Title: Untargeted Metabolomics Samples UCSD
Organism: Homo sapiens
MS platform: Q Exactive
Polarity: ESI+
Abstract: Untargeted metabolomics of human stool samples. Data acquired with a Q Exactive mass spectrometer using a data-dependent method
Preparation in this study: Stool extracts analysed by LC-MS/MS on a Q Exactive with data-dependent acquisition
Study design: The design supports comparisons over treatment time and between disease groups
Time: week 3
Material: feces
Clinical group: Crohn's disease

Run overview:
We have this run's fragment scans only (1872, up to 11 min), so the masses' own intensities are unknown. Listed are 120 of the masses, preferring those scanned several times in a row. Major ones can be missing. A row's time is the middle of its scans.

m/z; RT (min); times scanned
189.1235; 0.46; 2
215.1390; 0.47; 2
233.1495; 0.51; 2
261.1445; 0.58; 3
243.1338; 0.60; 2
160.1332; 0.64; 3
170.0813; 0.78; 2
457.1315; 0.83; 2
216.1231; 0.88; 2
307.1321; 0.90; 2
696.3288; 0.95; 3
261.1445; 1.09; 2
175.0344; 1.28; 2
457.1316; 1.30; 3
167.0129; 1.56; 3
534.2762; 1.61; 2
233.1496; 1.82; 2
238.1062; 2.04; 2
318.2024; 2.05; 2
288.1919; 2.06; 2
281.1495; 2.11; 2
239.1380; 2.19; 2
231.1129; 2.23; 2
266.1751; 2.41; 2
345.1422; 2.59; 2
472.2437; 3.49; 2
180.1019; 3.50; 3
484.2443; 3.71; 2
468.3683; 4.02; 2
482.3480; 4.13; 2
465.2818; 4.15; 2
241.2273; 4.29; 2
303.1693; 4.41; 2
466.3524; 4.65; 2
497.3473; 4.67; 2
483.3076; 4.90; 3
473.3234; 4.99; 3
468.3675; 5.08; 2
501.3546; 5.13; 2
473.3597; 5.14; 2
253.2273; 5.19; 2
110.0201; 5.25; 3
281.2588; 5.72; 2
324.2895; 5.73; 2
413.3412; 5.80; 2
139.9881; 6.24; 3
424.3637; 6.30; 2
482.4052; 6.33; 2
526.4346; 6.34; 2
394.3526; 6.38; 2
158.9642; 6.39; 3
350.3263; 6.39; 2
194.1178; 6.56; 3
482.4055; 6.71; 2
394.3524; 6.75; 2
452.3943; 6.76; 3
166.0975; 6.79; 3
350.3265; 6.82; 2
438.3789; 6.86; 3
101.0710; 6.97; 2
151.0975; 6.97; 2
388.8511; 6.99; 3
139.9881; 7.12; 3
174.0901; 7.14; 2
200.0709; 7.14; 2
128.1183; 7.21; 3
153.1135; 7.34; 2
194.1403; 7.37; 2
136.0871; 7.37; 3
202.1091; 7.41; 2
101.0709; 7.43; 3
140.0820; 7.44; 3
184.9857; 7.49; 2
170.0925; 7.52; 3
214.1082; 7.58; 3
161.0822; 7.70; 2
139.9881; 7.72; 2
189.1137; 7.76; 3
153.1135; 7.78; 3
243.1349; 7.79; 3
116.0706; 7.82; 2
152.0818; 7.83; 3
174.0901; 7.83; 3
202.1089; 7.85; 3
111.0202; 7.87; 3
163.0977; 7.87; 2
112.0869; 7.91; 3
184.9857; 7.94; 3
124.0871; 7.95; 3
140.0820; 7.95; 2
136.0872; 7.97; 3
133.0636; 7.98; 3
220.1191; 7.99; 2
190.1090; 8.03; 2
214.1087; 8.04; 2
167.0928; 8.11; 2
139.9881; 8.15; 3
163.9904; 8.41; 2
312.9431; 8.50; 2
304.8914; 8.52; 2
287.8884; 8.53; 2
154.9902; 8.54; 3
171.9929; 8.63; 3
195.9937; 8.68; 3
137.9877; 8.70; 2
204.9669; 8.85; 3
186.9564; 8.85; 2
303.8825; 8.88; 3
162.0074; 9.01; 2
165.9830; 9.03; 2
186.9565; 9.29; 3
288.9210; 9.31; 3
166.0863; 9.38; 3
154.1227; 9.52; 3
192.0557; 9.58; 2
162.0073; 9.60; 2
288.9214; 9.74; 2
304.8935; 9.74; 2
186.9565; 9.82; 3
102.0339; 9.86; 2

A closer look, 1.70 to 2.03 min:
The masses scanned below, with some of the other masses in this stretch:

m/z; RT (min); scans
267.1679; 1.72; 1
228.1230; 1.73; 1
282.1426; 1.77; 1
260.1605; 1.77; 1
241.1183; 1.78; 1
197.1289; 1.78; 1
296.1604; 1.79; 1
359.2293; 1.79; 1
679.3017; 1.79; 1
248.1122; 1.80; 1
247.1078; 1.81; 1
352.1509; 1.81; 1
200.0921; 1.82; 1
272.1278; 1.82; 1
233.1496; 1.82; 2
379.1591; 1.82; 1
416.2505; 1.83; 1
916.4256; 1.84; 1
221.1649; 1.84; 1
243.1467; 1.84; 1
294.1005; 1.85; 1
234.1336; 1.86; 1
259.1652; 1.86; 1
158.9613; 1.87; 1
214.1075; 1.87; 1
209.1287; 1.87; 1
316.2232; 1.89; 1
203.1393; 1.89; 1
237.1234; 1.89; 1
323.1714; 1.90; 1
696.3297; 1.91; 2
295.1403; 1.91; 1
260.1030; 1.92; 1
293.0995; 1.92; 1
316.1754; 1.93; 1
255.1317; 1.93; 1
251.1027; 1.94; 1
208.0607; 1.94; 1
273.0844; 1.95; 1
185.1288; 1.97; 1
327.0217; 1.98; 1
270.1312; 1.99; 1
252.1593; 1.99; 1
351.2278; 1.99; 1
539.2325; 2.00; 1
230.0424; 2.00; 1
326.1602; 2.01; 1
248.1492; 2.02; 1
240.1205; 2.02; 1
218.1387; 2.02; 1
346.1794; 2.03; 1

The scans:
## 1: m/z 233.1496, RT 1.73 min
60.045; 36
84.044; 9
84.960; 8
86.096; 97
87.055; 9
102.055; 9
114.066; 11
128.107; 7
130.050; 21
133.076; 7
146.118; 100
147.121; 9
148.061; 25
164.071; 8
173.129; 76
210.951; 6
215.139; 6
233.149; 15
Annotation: Level 3: related to the [M+H]+ ion of Ser-Ile, CCC(C)C(NC(=O)C(N)CO)C(=O)O, with +CH2 (+14.0157 Da). Ion C10H21N2O4+, neutral C10H20N2O4. Treat the relationship as a lead only.
Peaks:
- 233.149 = C10H21N2O4+ (precursor)
- 215.139 = C10H19N2O3+
- 173.129 = C8H17N2O2+
- 146.118 = C7H16NO2+
- 130.050 = C5H8NO3+
- 128.107 = C7H14NO+
- 102.055 = C4H8NO2+
- 87.055 = C3H7N2O+
- 86.096 = C5H12N+
- 84.044 = C4H6NO+
- 60.045 = C2H6NO+

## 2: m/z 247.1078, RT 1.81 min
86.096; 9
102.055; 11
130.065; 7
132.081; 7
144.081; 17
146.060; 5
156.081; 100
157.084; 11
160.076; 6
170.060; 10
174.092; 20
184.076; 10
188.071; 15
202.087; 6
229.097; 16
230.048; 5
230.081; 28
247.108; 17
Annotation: Likely formula C13H14N2O3 ([M+H]+, ion C13H15N2O3+).
Candidates for C13H14N2O3 [M+H]+, with the chance of each:
- O=C(O)C1Cc2c([nH]c3ccccc23)C(CO)N1 0.43
- 2-amino-5-(1H-indol-3-yl)-4-oxopentanoic acid, NC(CC(=O)Cc1c[nH]c2ccccc12)C(=O)O 0.04
- something else 0.53
Peaks:
- 247.108 = C13H15N2O3+ (precursor)
- 230.081 = C13H12NO3+
- 229.097 = C13H13N2O2+
- 202.087 = C12H12NO2+
- 188.071 = C11H10NO2+
- 184.076 = C12H10NO+
- 174.092 = C11H12NO+
- 170.060 = C11H8NO+
- 160.076 = C10H10NO+
- 156.081 = C11H10N+
- 146.060 = C9H8NO+
- 144.081 = C10H10N+
- 132.081 = C9H10N+
- 130.065 = C9H8N+
- 102.055 = C4H8NO2+

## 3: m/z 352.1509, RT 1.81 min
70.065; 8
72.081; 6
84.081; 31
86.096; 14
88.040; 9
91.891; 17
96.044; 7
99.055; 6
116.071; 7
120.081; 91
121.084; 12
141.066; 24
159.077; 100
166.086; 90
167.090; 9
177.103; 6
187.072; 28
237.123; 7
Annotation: [M+H]+ of C16H21N3O6; a weak lead is Asp-Ala-Phe, CC(NC(=O)C(N)CC(=O)O)C(=O)NC(Cc1ccccc1)C(=O)O or something close to it. Class: Polypeptides.
Peaks:
- 237.123 = C12H17N2O3+
- 187.072 = C7H11N2O4+
- 177.103 = C10H13N2O+
- 166.086 = C9H12NO2+
- 159.077 = C6H11N2O3+
- 141.066 = C6H9N2O2+
- 120.081 = C8H10N+
- 116.071 = C5H10NO2+
- 99.055 = C4H7N2O+
- 96.044 = C5H6NO+
- 88.040 = C3H6NO2+
- 86.096 = C5H12N+
- 84.081 = C5H10N+
- 72.081 = C4H10N+
- 70.065 = C4H8N+

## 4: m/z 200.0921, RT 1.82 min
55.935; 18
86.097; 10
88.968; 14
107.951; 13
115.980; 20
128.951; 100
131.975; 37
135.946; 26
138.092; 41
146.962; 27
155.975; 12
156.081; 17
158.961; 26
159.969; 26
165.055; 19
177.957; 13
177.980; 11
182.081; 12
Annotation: Ion formula probably C9H14NO4+. This spectrum alone may not be enough to confirm it. Much of the strong signal is not assigned to this ion.

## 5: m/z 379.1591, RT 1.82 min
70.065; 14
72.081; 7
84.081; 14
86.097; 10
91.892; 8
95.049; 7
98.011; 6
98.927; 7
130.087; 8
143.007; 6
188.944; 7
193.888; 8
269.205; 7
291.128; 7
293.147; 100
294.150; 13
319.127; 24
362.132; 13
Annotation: Composition C15H24N4NaO6+; not identified further. This ion alone may not settle the call.
Peaks:
- 362.132 = C15H21N3NaO6+
- 319.127 = C14H20N2NaO5+
- 293.147 = C13H22N2NaO4+
- 291.128 = C8H20N4NaO6+
- 143.007 = C2H4N2NaO4+
- 130.087 = C6H12NO2+
- 95.049 = C6H7O+
- 86.097 = C5H12N+
- 84.081 = C5H10N+
- 72.081 = C4H10N+
- 70.065 = C4H8N+

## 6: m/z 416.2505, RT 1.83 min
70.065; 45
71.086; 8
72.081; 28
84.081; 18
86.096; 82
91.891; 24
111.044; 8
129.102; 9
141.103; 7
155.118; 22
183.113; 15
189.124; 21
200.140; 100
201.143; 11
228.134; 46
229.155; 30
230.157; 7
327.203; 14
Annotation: Likely formula C18H33N5O6 ([M+H]+, ion C18H34N5O6+).
Peaks:
- 327.203 = C15H27N4O4+
- 229.155 = C11H21N2O3+
- 228.134 = C10H18N3O3+
- 200.140 = C9H18N3O2+
- 189.124 = C8H17N2O3+
- 183.113 = C9H15N2O2+
- 155.118 = C8H15N2O+
- 141.103 = C7H13N2O+
- 129.102 = C6H13N2O+
- 111.044 = C6H7O2+
- 86.096 = C5H12N+
- 84.081 = C5H10N+
- 72.081 = C4H10N+
- 71.086 = C5H11+
- 70.065 = C4H8N+

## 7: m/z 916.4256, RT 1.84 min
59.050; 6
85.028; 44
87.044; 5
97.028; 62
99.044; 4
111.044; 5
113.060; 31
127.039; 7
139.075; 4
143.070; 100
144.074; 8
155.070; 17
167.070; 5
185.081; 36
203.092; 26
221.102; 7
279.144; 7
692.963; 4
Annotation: By mass alone: 155.070 C8H11O3+, 143.070 C7H11O3+, 127.039 C6H7O3+, 113.060 C6H9O2+, 111.044 C6H7O2+, 97.028 C5H5O2+, 85.028 C4H5O2+, 59.050 C3H7O+.

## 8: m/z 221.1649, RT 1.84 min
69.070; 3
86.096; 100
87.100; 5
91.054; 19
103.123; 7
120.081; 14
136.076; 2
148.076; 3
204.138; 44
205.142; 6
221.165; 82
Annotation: Likely formula C13H20N2O ([M+H]+, ion C13H21N2O+). Class: Benzene and substituted derivatives.
Candidates for C13H20N2O [M+H]+, with the chance of each:
- N-(5-aminopentyl)-2-phenylacetamide, NCCCCCNC(=O)Cc1ccccc1 (in silico) 0.23
- something else 0.77
Peaks:
- 221.165 = C13H21N2O+ (precursor)
- 204.138 = C13H18NO+
- 120.081 = C8H10N+
- 103.123 = C5H15N2+
- 91.054 = C7H7+
- 86.096 = C5H12N+

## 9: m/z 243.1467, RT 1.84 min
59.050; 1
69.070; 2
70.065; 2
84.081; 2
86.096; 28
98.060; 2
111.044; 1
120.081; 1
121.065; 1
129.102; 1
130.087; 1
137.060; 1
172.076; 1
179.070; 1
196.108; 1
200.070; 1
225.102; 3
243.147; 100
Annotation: Elutes with scan 8, and the two masses fit one molecule, C13H20N2O, as [M+H]+ there and [M+Na]+ here. So this ion is probably C13H20N2NaO+.
Peaks:
- 243.147 = C13H20N2NaO+ (precursor)
- 129.102 = C6H13N2O+
- 121.065 = C8H9O+
- 120.081 = C8H10N+
- 98.060 = C5H8NO+
- 86.096 = C5H12N+
- 84.081 = C5H10N+
- 70.065 = C4H8N+
- 69.070 = C5H9+
- 59.050 = C3H7O+

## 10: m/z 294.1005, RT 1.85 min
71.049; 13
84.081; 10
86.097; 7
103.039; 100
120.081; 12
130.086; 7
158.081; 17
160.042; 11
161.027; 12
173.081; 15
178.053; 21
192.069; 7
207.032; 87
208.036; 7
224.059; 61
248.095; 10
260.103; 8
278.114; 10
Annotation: Ion formula probably C11H20NO6S+.
Peaks:
- 248.095 = C10H18NO4S+
- 224.059 = C7H14NO5S+
- 207.032 = C7H11O5S+
- 192.069 = C7H14NO3S+
- 178.053 = C6H12NO3S+
- 173.081 = C8H13O4+
- 161.027 = C6H9O3S+
- 160.042 = C6H10NO2S+
- 158.081 = C7H12NO3+
- 130.086 = C6H12NO2+
- 120.081 = C8H10N+
- 103.039 = C4H7O3+
- 86.097 = C5H12N+
- 84.081 = C5H10N+
- 71.049 = C4H7O+

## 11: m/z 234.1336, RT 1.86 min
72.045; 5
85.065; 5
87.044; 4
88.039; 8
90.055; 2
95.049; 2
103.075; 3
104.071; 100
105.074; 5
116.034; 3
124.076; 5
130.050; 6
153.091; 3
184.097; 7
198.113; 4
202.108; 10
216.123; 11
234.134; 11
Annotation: [M+H]+ of C10H19NO5; best candidate, uncertain: Methyl pantothenate, COC(=O)CCNC(=O)C(O)C(C)(C)CO. Class: Carboxylic acids and derivatives.
Candidates for C10H19NO5 [M+H]+, with the chance of each:
- Methyl pantothenate, COC(=O)CCNC(=O)C(O)C(C)(C)CO 0.65
- something else 0.35
Peaks:
- 234.134 = C10H20NO5+ (precursor)
- 216.123 = C10H18NO4+
- 202.108 = C9H16NO4+
- 184.097 = C9H14NO3+
- 130.050 = C5H8NO3+
- 124.076 = C7H10NO+
- 104.071 = C4H10NO2+
- 88.039 = C3H6NO2+
- 87.044 = C4H7O2+
- 85.065 = C5H9O+
- 72.045 = C3H6NO+

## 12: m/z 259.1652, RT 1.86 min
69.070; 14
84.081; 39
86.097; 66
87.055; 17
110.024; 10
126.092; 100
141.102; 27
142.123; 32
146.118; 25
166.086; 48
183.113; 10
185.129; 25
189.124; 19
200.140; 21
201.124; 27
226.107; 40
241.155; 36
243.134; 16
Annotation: Likely formula C12H22N2O4 ([M+H]+, ion C12H23N2O4+). Class: Carboxylic acids and derivatives.
Peaks:
- 243.134 = C11H19N2O4+
- 241.155 = C12H21N2O3+
- 201.124 = C9H17N2O3+
- 189.124 = C8H17N2O3+
- 185.129 = C9H17N2O2+
- 183.113 = C9H15N2O2+
- 166.086 = C9H12NO2+
- 146.118 = C7H16NO2+
- 142.123 = C8H16NO+
- 141.102 = C7H13N2O+
- 126.092 = C7H12NO+
- 110.024 = C5H4NO2+
- 87.055 = C3H7N2O+
- 86.097 = C5H12N+
- 84.081 = C5H10N+
- 69.070 = C5H9+

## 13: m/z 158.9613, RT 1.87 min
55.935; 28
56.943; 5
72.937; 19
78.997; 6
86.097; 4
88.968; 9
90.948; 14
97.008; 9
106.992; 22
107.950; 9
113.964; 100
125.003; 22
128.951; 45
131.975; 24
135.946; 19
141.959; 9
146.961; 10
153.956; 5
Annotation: Likely salt cluster ion.

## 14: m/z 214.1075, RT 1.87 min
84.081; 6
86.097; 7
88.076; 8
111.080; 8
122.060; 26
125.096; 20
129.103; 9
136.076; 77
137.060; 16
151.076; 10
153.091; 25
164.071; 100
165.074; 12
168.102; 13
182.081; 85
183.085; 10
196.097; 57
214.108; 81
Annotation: Likely formula C10H15NO4 ([M+H]+, ion C10H16NO4+).
Peaks:
- 214.108 = C10H16NO4+ (precursor)
- 196.097 = C10H14NO3+
- 182.081 = C9H12NO3+
- 168.102 = C9H14NO2+
- 164.071 = C9H10NO2+
- 153.091 = C9H13O2+
- 151.076 = C9H11O2+
- 137.060 = C8H9O2+
- 136.076 = C8H10NO+
- 125.096 = C8H13O+
- 122.060 = C7H8NO+
- 111.080 = C7H11O+
- 88.076 = C4H10NO+
- 86.097 = C5H12N+
- 84.081 = C5H10N+

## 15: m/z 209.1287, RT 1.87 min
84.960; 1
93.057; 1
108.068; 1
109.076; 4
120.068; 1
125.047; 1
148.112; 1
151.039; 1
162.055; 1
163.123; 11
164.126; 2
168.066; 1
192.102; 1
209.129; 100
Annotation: Composition C11H17N2O2+; not identified further.
Peaks:
- 209.129 = C11H17N2O2+ (precursor)
- 192.102 = C11H14NO2+
- 163.123 = C10H15N2+
- 148.112 = C10H14N+
- 109.076 = C6H9N2+
- 108.068 = C6H8N2+•
- 93.057 = C6H7N+•

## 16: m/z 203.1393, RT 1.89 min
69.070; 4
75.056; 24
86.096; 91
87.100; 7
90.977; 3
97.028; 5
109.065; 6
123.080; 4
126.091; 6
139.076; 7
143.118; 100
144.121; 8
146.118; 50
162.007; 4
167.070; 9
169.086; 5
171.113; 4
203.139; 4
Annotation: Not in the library, but it fragments like Gly-Leu (CC(C)CC(NC(=O)CN)C(=O)O) offset by +14.0157 = +CH2. Likely C9H18N2O3, observed as [M+H]+. The link is tentative.
Peaks:
- 203.139 = C9H19N2O3+ (precursor)
- 171.113 = C8H15N2O2+
- 146.118 = C7H16NO2+
- 143.118 = C7H15N2O+
- 139.076 = C8H11O2+
- 123.080 = C8H11O+
- 109.065 = C7H9O+
- 86.096 = C5H12N+
- 75.056 = C2H7N2O+

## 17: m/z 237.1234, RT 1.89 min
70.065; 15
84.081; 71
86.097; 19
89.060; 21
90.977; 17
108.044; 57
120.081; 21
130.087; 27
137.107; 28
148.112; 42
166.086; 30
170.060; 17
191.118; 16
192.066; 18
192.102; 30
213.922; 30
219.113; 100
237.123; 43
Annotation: Composition C12H17N2O3+; not identified further.
Peaks:
- 237.123 = C12H17N2O3+ (precursor)
- 219.113 = C12H15N2O2+
- 192.102 = C11H14NO2+
- 192.066 = C10H10NO3+
- 191.118 = C11H15N2O+
- 170.060 = C11H8NO+
- 166.086 = C9H12NO2+
- 148.112 = C10H14N+
- 137.107 = C8H13N2+
- 130.087 = C6H12NO2+
- 120.081 = C8H10N+
- 108.044 = C6H6NO+
- 86.097 = C5H12N+
- 84.081 = C5H10N+
- 70.065 = C4H8N+

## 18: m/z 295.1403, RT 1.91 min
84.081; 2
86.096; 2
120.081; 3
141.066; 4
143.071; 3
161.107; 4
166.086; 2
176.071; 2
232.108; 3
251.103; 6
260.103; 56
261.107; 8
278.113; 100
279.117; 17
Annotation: Likely formula C13H15N3O4 ([M+NH4]+, ion C13H19N4O4+).
Peaks:
- 278.113 = C13H16N3O4+
- 260.103 = C13H14N3O3+
- 251.103 = C12H15N2O4+
- 161.107 = C10H13N2+

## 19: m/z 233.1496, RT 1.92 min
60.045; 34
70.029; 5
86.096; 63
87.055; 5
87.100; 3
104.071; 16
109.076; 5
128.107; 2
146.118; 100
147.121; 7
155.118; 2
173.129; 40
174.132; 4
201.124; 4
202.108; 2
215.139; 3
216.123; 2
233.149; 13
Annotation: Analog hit: Ser-Ile | CCC(C)C(NC(=O)C(N)CO)C(=O)O | [M+H]+ | delta +14.0157 | +CH2. That gives C10H20N2O4 ([M+H]+). Likely change: one more CH2 (methylated form or homolog). The formula is firmer than the structure.
Peaks:
- 233.149 = C10H21N2O4+ (precursor)
- 216.123 = C10H18NO4+
- 215.139 = C10H19N2O3+
- 202.108 = C9H16NO4+
- 201.124 = C9H17N2O3+
- 173.129 = C8H17N2O2+
- 155.118 = C8H15N2O+
- 146.118 = C7H16NO2+
- 128.107 = C7H14NO+
- 87.055 = C3H7N2O+
- 86.096 = C5H12N+
- 60.045 = C2H6NO+

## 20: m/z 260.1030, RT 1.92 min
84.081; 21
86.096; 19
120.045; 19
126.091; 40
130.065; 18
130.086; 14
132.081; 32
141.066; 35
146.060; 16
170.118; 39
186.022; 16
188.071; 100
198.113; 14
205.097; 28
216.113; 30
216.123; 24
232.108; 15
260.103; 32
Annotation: Ion formula probably C13H14N3O3+.
Peaks:
- 260.103 = C13H14N3O3+ (precursor)
- 232.108 = C12H14N3O2+
- 216.113 = C12H14N3O+
- 205.097 = C11H13N2O2+
- 188.071 = C11H10NO2+
- 146.060 = C9H8NO+
- 141.066 = C6H9N2O2+
- 132.081 = C9H10N+
- 130.065 = C9H8N+
- 120.045 = C7H6NO+
- 84.081 = C5H10N+

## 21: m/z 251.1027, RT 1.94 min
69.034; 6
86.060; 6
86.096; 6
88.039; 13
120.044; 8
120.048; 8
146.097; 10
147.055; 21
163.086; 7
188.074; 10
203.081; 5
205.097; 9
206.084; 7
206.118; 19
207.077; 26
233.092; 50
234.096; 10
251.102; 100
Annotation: Composition C12H15N2O4+; not identified further.
Peaks:
- 251.102 = C12H15N2O4+ (precursor)
- 233.092 = C12H13N2O3+
- 207.077 = C10H11N2O3+
- 205.097 = C11H13N2O2+
- 203.081 = C11H11N2O2+
- 163.086 = C9H11N2O+
- 147.055 = C8H7N2O+
- 146.097 = C10H12N+
- 120.044 = C7H6NO+
- 88.039 = C3H6NO2+
- 86.060 = C4H8NO+
- 69.034 = C4H5O+

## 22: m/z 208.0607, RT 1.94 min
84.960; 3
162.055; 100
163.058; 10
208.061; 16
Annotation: Likely formula C10H9NO4 ([M+H]+, ion C10H10NO4+).
Peaks:
- 208.061 = C10H10NO4+ (precursor)
- 162.055 = C9H8NO2+

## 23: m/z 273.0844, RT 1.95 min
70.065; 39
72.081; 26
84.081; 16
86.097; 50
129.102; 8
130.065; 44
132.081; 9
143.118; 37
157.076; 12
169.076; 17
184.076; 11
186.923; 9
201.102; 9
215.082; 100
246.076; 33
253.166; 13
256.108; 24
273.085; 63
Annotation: Composition C12H14N2NaO4+; not identified further. This ion alone may not settle the call.
Peaks:
- 273.085 = C12H14N2NaO4+ (precursor)
- 215.082 = C12H11N2O2+
- 184.076 = C12H10NO+
- 169.076 = C11H9N2+
- 157.076 = C10H9N2+
- 132.081 = C9H10N+
- 130.065 = C9H8N+
- 84.081 = C5H10N+
- 72.081 = C4H10N+
- 70.065 = C4H8N+

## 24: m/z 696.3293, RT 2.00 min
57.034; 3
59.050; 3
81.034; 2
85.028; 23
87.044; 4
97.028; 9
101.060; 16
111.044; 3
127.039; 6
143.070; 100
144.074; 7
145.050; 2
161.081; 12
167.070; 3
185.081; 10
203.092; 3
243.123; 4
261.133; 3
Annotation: Ion formula probably C27H54NO19+.
Peaks:
- 185.081 = C9H13O4+
- 161.081 = C7H13O4+
- 143.070 = C7H11O3+
- 127.039 = C6H7O3+
- 101.060 = C5H9O2+
- 97.028 = C5H5O2+
- 85.028 = C4H5O2+

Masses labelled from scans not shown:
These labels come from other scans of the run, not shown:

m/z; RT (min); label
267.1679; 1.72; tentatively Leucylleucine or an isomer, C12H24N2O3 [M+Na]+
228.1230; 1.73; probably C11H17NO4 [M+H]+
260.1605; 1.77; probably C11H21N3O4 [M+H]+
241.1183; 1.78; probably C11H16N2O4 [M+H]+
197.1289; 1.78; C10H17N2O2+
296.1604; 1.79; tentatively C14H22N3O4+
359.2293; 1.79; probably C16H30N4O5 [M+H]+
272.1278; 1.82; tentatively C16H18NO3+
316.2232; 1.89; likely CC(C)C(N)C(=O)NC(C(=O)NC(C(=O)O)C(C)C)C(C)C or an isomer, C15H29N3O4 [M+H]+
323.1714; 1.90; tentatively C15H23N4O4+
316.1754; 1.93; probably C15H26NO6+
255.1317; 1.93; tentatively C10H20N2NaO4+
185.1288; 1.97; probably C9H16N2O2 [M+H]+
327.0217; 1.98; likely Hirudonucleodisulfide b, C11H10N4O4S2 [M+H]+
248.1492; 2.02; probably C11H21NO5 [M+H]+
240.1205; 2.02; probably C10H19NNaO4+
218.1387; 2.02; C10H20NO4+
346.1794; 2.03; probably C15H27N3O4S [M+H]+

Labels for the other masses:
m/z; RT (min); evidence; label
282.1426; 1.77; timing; probably [M+Na]+ of the molecule that gives 260.1605 (C11H21N3O4)
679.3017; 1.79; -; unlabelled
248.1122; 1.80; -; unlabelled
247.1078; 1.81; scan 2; probably C13H14N2O3 [M+H]+
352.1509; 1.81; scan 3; tentatively Asp-Ala-Phe or an isomer, C16H21N3O6 [M+H]+
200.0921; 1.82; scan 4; tentatively C9H14NO4+ (the spectrum may be mixed)
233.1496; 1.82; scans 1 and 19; probably C10H20N2O4 [M+H]+
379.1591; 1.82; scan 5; probably C15H24N4NaO6+
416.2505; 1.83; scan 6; probably C18H33N5O6 [M+H]+
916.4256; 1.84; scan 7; unlabelled
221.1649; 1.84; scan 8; probably C13H20N2O [M+H]+
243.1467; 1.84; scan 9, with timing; probably [M+Na]+ of the molecule that gives 221.1649 (C13H20N2O)
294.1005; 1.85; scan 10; tentatively C11H20NO6S+
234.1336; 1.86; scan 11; tentatively Methyl pantothenate, C10H19NO5 [M+H]+
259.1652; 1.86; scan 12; probably C12H22N2O4 [M+H]+
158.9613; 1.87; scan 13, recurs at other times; probably a salt cluster ion (perhaps background, or a peak's tail)
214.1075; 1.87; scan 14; probably C10H15NO4 [M+H]+
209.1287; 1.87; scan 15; C11H17N2O2+
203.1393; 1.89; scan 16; probably C9H18N2O3 [M+H]+
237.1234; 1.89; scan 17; C12H17N2O3+
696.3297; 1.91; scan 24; tentatively C27H54NO19+
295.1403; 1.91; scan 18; probably C13H15N3O4 [M+NH4]+
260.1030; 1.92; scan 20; tentatively C13H14N3O3+
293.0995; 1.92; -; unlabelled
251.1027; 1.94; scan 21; C12H15N2O4+
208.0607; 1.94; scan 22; probably C10H9NO4 [M+H]+
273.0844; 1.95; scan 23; probably C12H14N2NaO4+
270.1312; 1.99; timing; probably [M+Na]+ of the molecule that gives 248.1492 (C11H21NO5)
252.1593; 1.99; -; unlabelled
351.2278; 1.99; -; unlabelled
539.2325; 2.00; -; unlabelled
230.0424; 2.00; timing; probably [M+Na]+ of the molecule that gives 208.0607 (C10H9NO4)
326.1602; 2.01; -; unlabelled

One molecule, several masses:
- At 1.77 min, 2 masses probably come from one molecule, C11H21N3O4: 260.1605 [M+H]+ and 282.1426 [M+Na]+.
- At 1.84 min, 2 masses probably come from one molecule, C13H20N2O: 221.1649 [M+H]+ and 243.1467 [M+Na]+.
- At 1.94 min, 2 masses probably come from one molecule, C10H9NO4: 208.0607 [M+H]+ and 230.0424 [M+Na]+.
- At 2.02 min, 2 masses probably come from one molecule, C11H21NO5: 248.1492 [M+H]+ and 270.1312 [M+Na]+.